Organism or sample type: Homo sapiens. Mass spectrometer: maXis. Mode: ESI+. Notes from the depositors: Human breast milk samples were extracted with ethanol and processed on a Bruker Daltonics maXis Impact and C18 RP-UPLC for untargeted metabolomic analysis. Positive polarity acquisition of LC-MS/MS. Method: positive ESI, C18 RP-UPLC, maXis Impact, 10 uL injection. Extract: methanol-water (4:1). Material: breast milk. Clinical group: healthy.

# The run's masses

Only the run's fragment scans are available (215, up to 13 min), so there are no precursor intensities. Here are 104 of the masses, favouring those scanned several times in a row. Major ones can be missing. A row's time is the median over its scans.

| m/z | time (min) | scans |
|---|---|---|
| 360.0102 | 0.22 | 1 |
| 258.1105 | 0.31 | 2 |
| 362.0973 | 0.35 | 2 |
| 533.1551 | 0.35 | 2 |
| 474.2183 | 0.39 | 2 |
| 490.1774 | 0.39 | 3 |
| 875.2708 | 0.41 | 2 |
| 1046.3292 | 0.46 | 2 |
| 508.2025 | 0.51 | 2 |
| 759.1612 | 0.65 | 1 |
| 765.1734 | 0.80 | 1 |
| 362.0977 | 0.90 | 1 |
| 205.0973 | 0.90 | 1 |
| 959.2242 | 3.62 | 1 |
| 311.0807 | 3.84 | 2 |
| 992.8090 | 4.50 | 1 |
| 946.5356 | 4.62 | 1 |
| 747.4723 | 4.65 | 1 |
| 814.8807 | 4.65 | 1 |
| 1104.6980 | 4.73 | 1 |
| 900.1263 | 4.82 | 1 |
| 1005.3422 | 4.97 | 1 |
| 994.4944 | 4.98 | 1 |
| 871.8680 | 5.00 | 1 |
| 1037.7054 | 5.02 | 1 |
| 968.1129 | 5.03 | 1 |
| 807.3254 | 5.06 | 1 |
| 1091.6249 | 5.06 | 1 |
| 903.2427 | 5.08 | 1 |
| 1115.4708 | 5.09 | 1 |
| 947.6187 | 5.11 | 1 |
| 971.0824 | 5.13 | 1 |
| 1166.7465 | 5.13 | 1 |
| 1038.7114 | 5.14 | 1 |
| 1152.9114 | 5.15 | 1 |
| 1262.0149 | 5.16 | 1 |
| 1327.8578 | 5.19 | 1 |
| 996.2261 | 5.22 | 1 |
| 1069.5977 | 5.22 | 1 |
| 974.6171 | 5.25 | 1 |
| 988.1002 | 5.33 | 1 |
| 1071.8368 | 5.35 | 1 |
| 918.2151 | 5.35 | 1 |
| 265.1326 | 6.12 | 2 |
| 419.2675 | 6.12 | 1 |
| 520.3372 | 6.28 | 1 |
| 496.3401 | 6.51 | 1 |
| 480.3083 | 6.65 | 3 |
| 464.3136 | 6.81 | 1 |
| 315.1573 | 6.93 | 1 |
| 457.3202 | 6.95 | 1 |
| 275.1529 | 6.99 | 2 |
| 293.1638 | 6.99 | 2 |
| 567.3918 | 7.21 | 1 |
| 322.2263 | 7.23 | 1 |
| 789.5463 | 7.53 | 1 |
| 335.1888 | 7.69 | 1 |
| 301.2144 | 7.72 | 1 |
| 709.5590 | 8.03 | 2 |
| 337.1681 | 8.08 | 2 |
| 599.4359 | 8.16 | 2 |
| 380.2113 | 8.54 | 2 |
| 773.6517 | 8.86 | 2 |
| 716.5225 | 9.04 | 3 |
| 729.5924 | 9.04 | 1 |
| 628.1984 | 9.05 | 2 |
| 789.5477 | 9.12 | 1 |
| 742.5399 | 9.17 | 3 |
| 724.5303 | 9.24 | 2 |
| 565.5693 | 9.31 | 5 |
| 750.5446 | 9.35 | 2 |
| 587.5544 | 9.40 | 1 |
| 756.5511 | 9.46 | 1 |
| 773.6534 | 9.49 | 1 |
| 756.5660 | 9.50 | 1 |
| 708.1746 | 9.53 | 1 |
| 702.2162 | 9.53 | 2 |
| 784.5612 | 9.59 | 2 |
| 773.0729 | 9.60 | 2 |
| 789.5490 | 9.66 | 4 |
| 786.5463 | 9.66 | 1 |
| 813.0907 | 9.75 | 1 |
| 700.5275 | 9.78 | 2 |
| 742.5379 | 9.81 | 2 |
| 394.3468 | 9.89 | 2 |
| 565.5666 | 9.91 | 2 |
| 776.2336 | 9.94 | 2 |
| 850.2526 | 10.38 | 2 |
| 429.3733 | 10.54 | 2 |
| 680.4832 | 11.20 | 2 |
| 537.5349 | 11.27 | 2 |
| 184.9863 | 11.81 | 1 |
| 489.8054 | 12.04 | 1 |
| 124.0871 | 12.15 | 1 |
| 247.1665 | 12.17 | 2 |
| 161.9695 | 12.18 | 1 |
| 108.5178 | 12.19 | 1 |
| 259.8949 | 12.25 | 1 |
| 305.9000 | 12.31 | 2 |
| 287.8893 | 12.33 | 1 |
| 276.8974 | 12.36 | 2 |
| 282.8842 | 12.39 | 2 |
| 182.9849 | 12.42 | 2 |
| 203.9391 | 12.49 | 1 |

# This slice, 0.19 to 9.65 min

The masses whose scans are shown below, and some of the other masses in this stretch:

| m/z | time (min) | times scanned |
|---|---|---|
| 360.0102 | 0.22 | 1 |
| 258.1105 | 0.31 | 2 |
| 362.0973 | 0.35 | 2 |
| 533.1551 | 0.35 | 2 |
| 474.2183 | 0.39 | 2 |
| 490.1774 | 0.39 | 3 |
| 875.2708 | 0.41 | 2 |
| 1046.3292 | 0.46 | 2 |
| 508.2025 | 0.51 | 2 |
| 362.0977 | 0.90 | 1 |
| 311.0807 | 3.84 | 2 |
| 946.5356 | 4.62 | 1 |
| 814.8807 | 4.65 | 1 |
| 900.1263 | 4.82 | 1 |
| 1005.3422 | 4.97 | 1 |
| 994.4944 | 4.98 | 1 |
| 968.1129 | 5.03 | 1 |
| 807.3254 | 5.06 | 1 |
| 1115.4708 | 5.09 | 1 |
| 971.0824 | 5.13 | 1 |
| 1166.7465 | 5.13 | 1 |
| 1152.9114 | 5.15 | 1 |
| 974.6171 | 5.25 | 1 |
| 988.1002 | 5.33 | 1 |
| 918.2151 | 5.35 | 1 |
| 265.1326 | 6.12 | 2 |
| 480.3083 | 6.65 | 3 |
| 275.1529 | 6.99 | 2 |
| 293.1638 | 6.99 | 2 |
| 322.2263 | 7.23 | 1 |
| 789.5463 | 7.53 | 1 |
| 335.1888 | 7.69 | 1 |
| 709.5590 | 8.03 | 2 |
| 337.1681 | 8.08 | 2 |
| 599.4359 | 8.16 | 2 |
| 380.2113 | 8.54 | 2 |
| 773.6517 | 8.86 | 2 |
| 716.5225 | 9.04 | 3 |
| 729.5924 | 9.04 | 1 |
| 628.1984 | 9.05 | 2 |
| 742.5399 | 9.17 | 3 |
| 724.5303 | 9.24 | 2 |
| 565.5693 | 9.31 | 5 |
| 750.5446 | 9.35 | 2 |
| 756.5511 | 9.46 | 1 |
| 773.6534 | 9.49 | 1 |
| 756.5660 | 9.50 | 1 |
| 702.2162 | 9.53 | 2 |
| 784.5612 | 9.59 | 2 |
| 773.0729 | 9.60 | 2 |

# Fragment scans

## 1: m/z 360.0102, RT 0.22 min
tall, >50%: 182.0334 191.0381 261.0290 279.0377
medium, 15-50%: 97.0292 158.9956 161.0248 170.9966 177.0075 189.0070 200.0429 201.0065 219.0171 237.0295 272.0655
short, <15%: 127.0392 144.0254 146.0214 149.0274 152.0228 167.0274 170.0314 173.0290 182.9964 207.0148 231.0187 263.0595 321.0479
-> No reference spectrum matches. No confident formula. By mass alone: 127.0392 C6H7O3+, 97.0292 C5H5O2+.

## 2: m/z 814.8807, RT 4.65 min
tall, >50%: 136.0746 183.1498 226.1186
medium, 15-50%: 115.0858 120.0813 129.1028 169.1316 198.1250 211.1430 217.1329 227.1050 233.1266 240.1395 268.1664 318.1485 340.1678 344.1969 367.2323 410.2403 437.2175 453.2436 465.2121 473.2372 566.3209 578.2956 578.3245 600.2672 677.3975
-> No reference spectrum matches. No confident formula. By mass alone: 129.1028 C6H13N2O+, 120.0813 C8H10N+, 115.0858 C5H11N2O+. Commonly read as 120.0813 (phenylalanine immonium), though other structures fit.

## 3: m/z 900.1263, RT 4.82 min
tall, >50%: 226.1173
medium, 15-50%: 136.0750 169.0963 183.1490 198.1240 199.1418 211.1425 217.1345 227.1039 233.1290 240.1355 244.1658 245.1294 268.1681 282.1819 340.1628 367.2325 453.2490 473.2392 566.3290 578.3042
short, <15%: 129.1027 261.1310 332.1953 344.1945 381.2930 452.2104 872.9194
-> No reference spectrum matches. No confident formula. By mass alone: 129.1027 C6H13N2O+.

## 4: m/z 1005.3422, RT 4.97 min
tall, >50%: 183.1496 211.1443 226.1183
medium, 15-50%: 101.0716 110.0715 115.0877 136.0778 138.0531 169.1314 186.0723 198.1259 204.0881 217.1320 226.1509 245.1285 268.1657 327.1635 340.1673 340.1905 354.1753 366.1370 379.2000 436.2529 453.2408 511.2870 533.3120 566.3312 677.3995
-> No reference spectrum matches. No confident formula. By mass alone: 101.0716 C4H9N2O+.

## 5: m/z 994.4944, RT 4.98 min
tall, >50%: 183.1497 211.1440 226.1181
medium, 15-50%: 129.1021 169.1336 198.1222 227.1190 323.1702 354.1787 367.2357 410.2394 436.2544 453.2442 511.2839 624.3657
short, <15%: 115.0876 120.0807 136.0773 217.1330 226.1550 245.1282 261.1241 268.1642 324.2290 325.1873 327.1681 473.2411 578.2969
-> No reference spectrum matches. No confident formula. By mass alone: 169.1336 C9H17N2O+, 120.0807 C8H10N+.

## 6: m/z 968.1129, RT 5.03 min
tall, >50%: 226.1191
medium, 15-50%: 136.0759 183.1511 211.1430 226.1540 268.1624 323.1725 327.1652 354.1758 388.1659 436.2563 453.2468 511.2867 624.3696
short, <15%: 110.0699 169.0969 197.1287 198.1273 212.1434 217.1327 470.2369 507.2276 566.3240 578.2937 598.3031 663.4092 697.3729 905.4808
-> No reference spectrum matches. No confident formula. By mass alone: 136.0759 C8H10NO+. Commonly read as 136.0759 (tyrosine immonium), though other structures fit.

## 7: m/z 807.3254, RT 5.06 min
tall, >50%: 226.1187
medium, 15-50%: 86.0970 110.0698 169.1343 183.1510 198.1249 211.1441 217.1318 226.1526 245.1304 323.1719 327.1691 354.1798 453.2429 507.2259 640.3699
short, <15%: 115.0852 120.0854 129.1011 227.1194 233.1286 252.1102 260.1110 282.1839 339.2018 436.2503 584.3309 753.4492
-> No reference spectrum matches. No confident formula. By mass alone: 169.1343 C9H17N2O+, 86.0970 C5H12N+. Commonly read as 86.0970 (leucine or isoleucine immonium), though other structures fit.

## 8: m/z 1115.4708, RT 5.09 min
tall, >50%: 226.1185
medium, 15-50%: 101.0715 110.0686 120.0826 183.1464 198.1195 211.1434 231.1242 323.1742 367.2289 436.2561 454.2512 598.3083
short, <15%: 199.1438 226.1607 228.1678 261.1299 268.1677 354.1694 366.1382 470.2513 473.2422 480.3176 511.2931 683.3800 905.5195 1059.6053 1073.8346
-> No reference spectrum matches. No confident formula. By mass alone: 101.0715 C4H9N2O+.

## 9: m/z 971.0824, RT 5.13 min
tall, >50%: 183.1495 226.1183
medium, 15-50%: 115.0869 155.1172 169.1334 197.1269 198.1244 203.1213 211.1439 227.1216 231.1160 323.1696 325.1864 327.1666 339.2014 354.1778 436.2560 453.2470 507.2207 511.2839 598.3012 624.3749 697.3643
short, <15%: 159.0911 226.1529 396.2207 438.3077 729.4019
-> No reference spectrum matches. No confident formula. By mass alone: 159.0911 C10H11N2+, 115.0869 C5H11N2O+.

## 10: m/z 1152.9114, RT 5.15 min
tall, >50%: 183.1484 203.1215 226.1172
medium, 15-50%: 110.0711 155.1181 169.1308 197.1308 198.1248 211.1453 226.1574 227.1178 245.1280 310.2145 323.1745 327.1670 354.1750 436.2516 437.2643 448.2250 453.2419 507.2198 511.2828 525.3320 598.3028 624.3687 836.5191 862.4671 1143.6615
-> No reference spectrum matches. No confident formula. By mass alone: 155.1181 C8H15N2O+, 110.0711 C5H8N3+. Commonly read as 110.0711 (histidine immonium), though other structures fit.

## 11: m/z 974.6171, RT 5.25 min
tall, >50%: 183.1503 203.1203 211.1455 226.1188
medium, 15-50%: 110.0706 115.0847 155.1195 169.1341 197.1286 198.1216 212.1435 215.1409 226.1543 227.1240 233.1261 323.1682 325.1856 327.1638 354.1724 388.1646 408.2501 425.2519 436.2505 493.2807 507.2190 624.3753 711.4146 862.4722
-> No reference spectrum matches. No confident formula. By mass alone: 169.1341 C9H17N2O+, 110.0706 C5H8N3+. Commonly read as 110.0706 (histidine immonium), though other structures fit.

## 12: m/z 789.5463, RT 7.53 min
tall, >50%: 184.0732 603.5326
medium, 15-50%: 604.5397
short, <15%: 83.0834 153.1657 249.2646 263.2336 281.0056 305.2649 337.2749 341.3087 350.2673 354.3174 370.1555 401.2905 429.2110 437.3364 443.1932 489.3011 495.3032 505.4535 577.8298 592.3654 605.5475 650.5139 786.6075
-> Tentatively the lipid PS 36:2 (C42H78NO10P, [M+H]+). What was isolated is the M+1 isotope of that ion.

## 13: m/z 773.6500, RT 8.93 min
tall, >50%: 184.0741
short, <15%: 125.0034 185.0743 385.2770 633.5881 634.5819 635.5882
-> Level 3: SM 39:1;O2 | C44H89N2O6P | [M+H]+. Sum composition; the individual chains are not resolved.
Peak formulas, by exact mass: 184.0741 C5H15NO4P+

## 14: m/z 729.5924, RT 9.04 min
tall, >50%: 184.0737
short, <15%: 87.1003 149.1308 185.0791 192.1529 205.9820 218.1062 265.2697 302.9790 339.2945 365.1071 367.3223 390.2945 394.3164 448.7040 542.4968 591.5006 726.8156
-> SM 36:2;O2, C41H81N2O6P, [M+H]+; sphingomyelin by its class-specific fragments. Sum composition; the individual chains are not resolved.
Peak formulas, by exact mass: 184.0737 C5H15NO4P+

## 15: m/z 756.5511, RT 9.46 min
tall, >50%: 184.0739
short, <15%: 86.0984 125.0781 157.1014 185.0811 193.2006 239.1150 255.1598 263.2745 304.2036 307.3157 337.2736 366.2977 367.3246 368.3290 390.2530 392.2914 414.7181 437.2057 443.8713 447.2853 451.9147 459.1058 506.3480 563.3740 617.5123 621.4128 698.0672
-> [M+H]+ of PC 34:3, C42H78NO8P (rule-based lipid annotation).
Peak formulas, by exact mass: 157.1014 C12H13+; 184.0739 C5H15NO4P+; 185.0811 C9H13O4+; 337.2736 C21H37O3+; 447.2853 C23H44O6P+; 617.5123 C39H69O5+

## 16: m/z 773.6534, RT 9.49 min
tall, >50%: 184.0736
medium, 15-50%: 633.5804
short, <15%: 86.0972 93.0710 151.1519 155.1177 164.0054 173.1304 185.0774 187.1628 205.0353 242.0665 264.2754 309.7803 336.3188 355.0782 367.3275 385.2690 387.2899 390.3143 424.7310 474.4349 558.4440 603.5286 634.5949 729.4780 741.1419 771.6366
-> SM 39:1;O2, C44H89N2O6P, [M+H]+; sphingomyelin by its class-specific fragments. Sum composition; the individual chains are not resolved.
Peak formulas, by exact mass: 86.0972 C5H12N+; 155.1177 C8H15N2O+; 184.0736 C5H15NO4P+; 387.2899 C25H39O3+

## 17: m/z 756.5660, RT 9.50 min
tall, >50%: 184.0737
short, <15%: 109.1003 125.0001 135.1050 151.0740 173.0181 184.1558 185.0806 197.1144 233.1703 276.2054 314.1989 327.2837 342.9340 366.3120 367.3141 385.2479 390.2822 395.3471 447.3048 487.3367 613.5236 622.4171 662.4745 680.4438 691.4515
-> Tentatively the lipid SM 36:5;O3 (C41H75N2O7P, [M+NH4]+). A better scan would help confirm this.
Peak formulas, by exact mass: 109.1003 C8H13+; 125.0001 C2H6O4P+; 184.0737 C5H15NO4P+; 185.0806 C9H13O4+

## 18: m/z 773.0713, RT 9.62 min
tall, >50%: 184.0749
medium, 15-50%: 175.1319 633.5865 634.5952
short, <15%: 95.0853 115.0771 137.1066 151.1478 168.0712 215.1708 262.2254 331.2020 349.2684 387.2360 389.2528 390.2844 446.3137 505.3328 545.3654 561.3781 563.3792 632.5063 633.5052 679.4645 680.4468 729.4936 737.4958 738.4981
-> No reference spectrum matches. No confident formula. By mass alone: 151.1478 C11H19+, 137.1066 C8H13N2+, 95.0853 C7H11+.

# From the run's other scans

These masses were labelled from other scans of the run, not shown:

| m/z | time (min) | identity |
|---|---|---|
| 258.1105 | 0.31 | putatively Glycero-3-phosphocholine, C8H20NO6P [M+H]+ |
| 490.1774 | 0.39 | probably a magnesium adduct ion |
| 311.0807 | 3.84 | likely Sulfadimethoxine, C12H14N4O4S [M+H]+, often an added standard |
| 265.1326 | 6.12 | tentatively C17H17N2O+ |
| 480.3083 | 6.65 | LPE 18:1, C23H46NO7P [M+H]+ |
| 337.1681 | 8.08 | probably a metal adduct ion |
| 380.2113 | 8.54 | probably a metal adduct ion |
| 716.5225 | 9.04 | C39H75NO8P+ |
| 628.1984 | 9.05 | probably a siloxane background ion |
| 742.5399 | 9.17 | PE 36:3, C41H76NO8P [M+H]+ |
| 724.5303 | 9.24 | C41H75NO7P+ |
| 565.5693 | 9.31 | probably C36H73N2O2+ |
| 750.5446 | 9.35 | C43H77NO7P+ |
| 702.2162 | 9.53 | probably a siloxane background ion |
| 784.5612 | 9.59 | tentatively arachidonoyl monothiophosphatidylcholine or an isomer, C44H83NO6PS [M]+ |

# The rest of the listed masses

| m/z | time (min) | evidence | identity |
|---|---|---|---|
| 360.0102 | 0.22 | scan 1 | unknown |
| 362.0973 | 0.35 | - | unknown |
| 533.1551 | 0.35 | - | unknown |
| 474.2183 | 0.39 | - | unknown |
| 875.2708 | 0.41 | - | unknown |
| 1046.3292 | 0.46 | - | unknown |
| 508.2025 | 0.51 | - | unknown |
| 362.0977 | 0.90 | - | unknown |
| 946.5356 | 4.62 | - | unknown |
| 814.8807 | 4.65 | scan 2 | unknown |
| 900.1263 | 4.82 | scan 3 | unknown |
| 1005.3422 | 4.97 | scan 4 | unknown |
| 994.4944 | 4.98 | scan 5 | unknown |
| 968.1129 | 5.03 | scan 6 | unknown |
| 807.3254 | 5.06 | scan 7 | unknown |
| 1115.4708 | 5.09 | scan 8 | unknown |
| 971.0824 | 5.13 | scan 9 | unknown |
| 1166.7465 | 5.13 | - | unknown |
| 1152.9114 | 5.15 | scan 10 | unknown |
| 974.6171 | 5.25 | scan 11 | unknown |
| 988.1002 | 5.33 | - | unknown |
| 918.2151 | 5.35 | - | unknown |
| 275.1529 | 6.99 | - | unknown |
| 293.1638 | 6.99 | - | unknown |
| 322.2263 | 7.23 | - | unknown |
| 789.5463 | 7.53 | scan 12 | perhaps an isotope peak of C42H79NO10P+ |
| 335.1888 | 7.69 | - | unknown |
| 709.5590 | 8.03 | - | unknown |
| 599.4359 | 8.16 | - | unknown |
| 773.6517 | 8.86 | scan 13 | SM 39:1;O2, C44H89N2O6P [M+H]+ |
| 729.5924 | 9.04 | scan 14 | SM 36:2;O2, C41H81N2O6P [M+H]+ |
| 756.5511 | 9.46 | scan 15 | PC 34:3, C42H78NO8P [M+H]+ |
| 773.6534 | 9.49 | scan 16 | SM 39:1;O2, C44H89N2O6P [M+H]+ |
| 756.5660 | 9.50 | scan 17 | tentatively SM 36:5;O3, C41H75N2O7P [M+NH4]+ |
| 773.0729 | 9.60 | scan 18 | unknown |